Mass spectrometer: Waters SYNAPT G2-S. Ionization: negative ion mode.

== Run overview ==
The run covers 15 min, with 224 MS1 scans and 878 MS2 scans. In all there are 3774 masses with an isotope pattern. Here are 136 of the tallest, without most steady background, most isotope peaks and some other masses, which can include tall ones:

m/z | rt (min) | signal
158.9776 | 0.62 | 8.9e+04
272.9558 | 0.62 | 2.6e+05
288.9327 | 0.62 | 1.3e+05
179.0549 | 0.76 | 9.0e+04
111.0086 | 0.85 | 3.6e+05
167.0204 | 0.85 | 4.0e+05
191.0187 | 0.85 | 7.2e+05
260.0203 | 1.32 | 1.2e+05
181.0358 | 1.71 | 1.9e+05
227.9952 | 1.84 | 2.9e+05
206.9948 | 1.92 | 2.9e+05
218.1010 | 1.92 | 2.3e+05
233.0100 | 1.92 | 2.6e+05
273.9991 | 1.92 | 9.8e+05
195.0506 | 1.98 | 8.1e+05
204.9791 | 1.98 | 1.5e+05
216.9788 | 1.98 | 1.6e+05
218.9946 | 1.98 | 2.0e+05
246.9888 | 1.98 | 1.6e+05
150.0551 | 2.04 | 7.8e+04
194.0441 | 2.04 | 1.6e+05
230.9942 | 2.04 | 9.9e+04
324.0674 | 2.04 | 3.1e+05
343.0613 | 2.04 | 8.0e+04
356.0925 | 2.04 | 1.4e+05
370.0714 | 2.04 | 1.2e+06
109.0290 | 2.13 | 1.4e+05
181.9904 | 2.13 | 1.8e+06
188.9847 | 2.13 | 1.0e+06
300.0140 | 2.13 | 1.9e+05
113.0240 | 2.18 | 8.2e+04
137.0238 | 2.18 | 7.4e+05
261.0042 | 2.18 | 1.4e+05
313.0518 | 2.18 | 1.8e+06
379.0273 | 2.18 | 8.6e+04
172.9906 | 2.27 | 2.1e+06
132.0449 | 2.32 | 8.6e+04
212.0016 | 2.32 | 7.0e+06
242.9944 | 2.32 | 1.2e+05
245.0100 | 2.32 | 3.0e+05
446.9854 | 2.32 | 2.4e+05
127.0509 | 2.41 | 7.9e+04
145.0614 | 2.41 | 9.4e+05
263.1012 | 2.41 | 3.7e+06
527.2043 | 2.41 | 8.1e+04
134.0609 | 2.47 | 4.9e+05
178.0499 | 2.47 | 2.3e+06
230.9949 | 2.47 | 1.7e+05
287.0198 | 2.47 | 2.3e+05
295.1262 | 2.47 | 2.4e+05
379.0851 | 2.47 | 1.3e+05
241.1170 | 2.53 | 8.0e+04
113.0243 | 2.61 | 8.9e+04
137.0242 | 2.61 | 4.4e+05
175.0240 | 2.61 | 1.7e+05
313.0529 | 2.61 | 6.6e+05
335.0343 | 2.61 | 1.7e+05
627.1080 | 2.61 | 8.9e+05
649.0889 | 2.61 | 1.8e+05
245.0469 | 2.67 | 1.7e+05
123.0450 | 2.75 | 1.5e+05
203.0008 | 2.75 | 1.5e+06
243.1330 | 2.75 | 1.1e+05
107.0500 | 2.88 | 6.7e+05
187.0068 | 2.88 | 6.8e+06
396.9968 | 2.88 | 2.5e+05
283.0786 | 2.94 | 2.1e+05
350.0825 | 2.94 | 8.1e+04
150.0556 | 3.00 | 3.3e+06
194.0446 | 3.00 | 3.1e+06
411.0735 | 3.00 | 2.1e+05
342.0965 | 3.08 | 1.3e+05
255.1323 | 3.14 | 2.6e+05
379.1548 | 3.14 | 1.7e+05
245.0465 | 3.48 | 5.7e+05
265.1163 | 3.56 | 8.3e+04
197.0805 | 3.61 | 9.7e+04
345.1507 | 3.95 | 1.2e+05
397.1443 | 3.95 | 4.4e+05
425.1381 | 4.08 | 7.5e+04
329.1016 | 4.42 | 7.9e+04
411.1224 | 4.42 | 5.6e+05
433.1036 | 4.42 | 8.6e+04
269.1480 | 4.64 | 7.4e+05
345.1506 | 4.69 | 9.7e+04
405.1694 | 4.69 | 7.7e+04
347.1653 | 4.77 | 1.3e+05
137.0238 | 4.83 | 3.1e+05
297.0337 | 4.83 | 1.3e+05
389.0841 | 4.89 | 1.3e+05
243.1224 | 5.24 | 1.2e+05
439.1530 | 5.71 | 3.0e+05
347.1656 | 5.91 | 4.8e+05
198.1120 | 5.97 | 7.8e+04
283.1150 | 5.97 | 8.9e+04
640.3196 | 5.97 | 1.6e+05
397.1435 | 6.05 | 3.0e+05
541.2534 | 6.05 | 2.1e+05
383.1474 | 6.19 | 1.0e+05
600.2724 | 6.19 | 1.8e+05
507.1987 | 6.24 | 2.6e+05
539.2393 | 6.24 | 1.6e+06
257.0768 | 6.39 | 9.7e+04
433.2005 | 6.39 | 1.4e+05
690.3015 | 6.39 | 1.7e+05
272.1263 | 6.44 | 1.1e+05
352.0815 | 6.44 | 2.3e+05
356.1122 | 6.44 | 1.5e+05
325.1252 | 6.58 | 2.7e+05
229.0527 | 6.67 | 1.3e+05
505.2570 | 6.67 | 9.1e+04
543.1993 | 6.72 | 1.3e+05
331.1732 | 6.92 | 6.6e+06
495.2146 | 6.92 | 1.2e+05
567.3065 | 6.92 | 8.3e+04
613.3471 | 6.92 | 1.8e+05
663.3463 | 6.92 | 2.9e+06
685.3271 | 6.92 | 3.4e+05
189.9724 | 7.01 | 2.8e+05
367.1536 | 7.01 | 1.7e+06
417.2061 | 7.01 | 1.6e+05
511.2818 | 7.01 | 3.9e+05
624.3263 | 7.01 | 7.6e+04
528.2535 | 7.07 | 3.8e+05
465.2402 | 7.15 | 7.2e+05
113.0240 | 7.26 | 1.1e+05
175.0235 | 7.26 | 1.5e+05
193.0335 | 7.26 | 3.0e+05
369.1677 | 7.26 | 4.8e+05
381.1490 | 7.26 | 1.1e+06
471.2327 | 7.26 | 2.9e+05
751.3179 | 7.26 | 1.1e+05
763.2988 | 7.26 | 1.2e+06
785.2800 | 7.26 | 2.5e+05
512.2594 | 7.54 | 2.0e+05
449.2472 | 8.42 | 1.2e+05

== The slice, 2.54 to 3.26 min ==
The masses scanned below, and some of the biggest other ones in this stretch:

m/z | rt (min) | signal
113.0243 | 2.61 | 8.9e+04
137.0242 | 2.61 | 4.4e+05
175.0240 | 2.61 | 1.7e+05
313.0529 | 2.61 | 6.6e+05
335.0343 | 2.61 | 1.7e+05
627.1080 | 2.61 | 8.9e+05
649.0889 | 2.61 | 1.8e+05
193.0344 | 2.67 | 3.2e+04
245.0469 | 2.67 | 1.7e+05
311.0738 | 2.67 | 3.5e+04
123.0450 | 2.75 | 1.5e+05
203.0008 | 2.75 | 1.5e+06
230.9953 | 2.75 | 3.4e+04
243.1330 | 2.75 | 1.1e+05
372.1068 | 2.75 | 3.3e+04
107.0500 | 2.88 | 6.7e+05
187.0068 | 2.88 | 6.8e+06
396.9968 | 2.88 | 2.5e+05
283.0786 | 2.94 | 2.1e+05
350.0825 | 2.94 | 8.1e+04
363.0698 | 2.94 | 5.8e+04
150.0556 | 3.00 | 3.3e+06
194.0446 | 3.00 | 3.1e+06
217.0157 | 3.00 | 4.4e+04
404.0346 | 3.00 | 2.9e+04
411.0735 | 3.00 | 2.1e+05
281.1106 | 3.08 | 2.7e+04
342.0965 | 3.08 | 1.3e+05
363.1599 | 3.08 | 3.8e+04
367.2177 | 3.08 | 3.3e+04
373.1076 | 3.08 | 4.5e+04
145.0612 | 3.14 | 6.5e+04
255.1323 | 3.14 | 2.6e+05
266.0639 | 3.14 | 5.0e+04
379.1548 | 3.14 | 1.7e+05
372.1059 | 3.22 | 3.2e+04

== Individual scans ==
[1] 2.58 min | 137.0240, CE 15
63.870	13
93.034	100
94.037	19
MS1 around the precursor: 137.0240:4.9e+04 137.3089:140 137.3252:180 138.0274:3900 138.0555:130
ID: Likely formula C7H6O3 ([M-H]-, ion C7H5O3-).
Annotated peaks: 93.034 C6H5O- loss of CO2
Candidates for C7H6O3 [M-H]-, with the chance of each: 39% Salicylic acid, O=C(O)c1ccccc1O; 18% 4-Hydroxybenzoic acid, O=C(O)c1ccc(O)cc1; 5% O=C(O)C1=CC(=CO)C=C1; 38% something else

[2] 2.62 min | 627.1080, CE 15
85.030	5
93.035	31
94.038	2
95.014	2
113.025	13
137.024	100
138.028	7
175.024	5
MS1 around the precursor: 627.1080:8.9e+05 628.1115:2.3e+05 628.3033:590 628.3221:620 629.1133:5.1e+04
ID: Unassigned.

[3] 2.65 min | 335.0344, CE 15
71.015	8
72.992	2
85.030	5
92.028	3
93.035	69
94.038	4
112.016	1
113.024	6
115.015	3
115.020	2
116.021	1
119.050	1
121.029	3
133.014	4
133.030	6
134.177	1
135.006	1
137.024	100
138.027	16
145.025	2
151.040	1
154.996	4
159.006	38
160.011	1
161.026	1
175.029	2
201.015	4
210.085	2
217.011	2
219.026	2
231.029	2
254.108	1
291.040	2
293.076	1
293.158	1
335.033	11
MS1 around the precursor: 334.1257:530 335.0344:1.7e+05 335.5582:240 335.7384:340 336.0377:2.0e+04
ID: Tentative formulas, best first: C14H11N2O6S- 0.57. Top candidate: [M-H]- of C14H12N2O6S. If C14H11N2O6S-: assigned ions: 159.006 C4H3N2O5-, 137.024 C7H5O3-, 133.030 C8H5O2-, 133.014 C4H5O5-, 113.024 C5H5O3-, 93.035 C6H5O-, 85.030 C4H5O2-, 71.015 C3H3O2-.

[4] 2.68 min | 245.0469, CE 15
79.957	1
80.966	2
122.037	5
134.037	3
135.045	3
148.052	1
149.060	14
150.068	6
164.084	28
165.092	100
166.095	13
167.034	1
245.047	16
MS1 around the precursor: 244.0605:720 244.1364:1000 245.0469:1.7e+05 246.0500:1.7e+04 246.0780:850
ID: Likely formula C10H14O5S ([M-H]-, ion C10H13O5S-). Class: Organic sulfuric acids and derivatives.
Annotated peaks: 149.060 C9H9O2- loss of CH4O3S; 165.092 C10H13O2- loss of SO3; 245.047 C10H13O5S- precursor

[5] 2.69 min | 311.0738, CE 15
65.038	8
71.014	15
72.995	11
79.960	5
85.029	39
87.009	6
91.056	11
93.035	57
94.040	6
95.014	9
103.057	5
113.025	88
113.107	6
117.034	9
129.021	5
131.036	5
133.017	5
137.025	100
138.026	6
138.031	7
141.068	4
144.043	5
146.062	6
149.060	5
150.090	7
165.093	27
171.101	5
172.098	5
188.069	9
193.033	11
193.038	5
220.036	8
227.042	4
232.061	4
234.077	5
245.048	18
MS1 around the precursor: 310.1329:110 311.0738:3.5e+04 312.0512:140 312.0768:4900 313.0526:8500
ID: Likely formula C10H14O4 ([M+CF3COO]-, ion C12H14F3O6-). Another ion of the same compound would help confirm this.
Annotated peaks: 71.014 C3H3O2-; 85.029 C4H5O2-; 87.009 C3H3O3-; 117.034 C8H5O-; 129.021 C2H6FO5-; 131.036 C5H7O4-; 245.048 C10H10FO6- loss of C2H4F2

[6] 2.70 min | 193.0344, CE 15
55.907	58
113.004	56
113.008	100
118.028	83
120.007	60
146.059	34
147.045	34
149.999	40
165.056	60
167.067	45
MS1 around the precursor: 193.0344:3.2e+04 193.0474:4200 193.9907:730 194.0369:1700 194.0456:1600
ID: The ion is C6H9O7-. This scan alone may not settle the call. Some main peaks are unassigned, so the spectrum may be mixed.

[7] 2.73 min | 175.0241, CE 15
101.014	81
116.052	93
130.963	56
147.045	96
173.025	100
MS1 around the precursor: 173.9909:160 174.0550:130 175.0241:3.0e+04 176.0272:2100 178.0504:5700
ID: Tentative composition C6H7O6-. Another ion of the same compound would help confirm this. Some main peaks are unassigned, so the spectrum may be mixed.

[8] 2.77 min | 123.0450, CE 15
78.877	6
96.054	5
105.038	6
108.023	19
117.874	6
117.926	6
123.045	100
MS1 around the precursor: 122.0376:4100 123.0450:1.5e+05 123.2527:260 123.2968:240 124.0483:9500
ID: The ion is C7H7O2-. This scan alone may not settle the call.

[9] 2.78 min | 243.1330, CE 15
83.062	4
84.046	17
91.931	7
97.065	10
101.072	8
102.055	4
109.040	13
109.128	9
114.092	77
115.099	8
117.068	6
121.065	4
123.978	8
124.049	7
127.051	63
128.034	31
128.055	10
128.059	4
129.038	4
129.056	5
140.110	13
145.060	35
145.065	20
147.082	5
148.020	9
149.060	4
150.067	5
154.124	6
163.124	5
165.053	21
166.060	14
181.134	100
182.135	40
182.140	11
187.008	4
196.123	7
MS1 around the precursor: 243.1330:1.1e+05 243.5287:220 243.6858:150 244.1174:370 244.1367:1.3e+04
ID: Likely formula C11H20N2O4 ([M-H]-, ion C11H19N2O4-). This scan alone may not settle the call.
Annotated peaks: 84.046 C4H6NO-; 97.065 C6H9O-; 101.072 C4H9N2O-; 109.040 C5H5N2O-; 114.092 C6H12NO-; 117.068 C4H9N2O2-; 121.065 C8H9O-; 127.051 C5H7N2O2-; 129.056 C6H9O3-; 145.065 C10H9O-; 147.082 C10H11O-; 149.060 C9H9O2-; 154.124 C9H16NO- loss of C2H3NO3; 163.124 C10H15N2- loss of CH4O4; 181.134 C10H17N2O- loss of CH2O3
Candidates for C11H20N2O4 [M-H]-, with the chance of each: 9% hexanoylglutamine, CCCCCC(=O)NC(CCC(N)=O)C(=O)O; 7% isocaproylglutamine, CC(C)CCC(=O)NC(CCC(N)=O)C(=O)O; 84% something else

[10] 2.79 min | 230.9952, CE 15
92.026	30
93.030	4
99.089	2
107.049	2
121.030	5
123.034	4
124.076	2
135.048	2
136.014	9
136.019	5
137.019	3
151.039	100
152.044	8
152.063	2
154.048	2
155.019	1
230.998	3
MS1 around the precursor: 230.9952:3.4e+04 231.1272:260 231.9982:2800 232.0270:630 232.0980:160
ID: Likely formula C8H8O6S ([M-H]-, ion C8H7O6S-). This scan alone may not settle the call.
Annotated peaks: 121.030 C7H5O2-; 151.039 C8H7O3- loss of SO3; 230.998 C8H7O6S- precursor

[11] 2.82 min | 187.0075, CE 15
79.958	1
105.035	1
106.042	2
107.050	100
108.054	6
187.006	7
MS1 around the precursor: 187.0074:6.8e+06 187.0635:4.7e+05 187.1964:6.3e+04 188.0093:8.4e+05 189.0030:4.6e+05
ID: Likely p-Cresol sulfate, Cc1ccc(OS(=O)(=O)O)cc1 (C7H8O4S, [M-H]-). Class: Organic sulfuric acids and derivatives.
Annotated peaks: 107.050 C7H7O- (piece *Oc1ccc(C)cc1); 187.006 C7H7O4S- precursor
Candidates for C7H8O4S [M-H]-, with the chance of each: 72% p-Cresol sulfate, Cc1ccc(OS(=O)(=O)O)cc1; 5% o-cresol sulfate, Cc1ccccc1OS(=O)(=O)O; 23% something else

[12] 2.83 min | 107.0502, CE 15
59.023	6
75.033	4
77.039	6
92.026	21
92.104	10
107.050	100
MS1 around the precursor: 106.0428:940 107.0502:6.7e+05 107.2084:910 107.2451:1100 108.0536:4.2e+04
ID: Appears at about the same time as scan 11, which has this ion among its fragments, so it may be a piece formed before the scan. Without that clue: The ion is C7H7O-.
Annotated peaks: 77.039 C6H5- loss of CH2O; 107.050 C7H7O- precursor

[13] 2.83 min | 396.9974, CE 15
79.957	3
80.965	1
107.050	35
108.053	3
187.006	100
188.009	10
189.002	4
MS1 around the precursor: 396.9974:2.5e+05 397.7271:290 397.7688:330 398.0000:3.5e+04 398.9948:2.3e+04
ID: Tentative formulas, best first: C14H9N2O10S- 0.32.

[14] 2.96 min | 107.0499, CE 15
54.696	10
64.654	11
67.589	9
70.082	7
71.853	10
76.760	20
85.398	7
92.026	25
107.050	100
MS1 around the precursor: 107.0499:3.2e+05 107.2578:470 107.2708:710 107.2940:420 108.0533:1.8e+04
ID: Comes out with scan 11, which has this ion among its fragments, so it may be a piece formed before the scan. Without that clue: The ion is C7H7O-. This scan alone may not settle the call.

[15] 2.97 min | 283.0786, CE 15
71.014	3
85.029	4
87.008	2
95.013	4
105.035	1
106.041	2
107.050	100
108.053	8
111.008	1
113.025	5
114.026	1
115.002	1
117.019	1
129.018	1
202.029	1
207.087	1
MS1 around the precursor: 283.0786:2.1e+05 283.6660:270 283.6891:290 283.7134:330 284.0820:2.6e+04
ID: Tentative formulas, best first: C8H15N2O9- 0.55. Top candidate: [M-H]- of C8H16N2O9. If C8H15N2O9-: fragment formulas: 113.025 C5H5O3-, 107.050 C7H7O-.

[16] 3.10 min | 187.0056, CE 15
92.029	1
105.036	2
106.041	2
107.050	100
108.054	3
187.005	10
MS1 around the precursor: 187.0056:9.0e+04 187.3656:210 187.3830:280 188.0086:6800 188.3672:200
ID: Likely p-Cresol sulfate, Cc1ccc(OS(=O)(=O)O)cc1 (C7H8O4S, [M-H]-). Class: Organic sulfuric acids and derivatives.
Annotated peaks: 107.050 C7H7O- (piece *Oc1ccc(C)cc1)
Candidates for C7H8O4S [M-H]-, with the chance of each: 71% p-Cresol sulfate, Cc1ccc(OS(=O)(=O)O)cc1; 5% o-cresol sulfate, Cc1ccccc1OS(=O)(=O)O; 24% something else

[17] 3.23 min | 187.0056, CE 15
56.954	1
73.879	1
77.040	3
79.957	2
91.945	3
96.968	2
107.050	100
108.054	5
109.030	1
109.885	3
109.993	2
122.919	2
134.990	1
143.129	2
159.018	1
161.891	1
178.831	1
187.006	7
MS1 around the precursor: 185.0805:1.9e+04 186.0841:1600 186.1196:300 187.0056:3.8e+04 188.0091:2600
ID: Likely formula C7H8O4S ([M-H]-, ion C7H7O4S-). This scan alone may not settle the call.
Annotated peaks: 107.050 C7H7O- loss of SO3; 187.006 C7H7O4S- precursor
Candidates for C7H8O4S [M-H]-, with the chance of each: 21% p-Cresol sulfate, Cc1ccc(OS(=O)(=O)O)cc1; 4% o-cresol sulfate, Cc1ccccc1OS(=O)(=O)O; 75% something else

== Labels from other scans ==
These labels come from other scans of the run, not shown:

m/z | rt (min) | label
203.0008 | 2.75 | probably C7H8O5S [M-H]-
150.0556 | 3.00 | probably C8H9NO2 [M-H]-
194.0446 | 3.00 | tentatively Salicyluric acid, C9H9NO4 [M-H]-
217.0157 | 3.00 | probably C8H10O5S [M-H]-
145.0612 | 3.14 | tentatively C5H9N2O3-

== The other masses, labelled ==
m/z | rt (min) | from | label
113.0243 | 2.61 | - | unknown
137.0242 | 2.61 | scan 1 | probably C7H6O3 [M-H]-
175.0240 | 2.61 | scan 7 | tentatively C6H7O6- (the spectrum may be mixed)
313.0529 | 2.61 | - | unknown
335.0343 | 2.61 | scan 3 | unknown
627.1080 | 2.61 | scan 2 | unknown
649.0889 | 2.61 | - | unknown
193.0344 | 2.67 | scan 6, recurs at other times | probably C6H9O7- (the spectrum may be mixed) (perhaps background, or a peak's tail)
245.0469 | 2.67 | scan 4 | probably C10H14O5S [M-H]-
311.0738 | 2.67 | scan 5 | probably C10H14O4 [M+CF3COO]-
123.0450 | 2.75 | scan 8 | probably C7H7O2-
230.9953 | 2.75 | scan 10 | probably C8H8O6S [M-H]-
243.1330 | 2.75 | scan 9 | probably C11H20N2O4 [M-H]-
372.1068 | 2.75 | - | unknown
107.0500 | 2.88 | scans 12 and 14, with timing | C7H7O-, probably an in-source fragment of the molecule that gives 187.0068 (likely p-Cresol sulfate)
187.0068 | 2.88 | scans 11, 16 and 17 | likely p-Cresol sulfate, C7H8O4S [M-H]-
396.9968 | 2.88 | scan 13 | unknown
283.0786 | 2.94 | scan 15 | unknown
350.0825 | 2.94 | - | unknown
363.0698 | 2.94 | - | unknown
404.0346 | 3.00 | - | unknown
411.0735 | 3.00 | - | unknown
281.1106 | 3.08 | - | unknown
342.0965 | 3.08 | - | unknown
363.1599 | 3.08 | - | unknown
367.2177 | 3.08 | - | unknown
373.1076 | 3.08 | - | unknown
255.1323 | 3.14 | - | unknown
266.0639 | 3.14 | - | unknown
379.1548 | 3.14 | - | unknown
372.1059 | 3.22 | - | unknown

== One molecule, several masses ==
- At 2.88 min, 2 masses probably come from one molecule, likely p-Cresol sulfate (C7H8O4S): 187.0068 [M-H]- and 107.0500 fragment.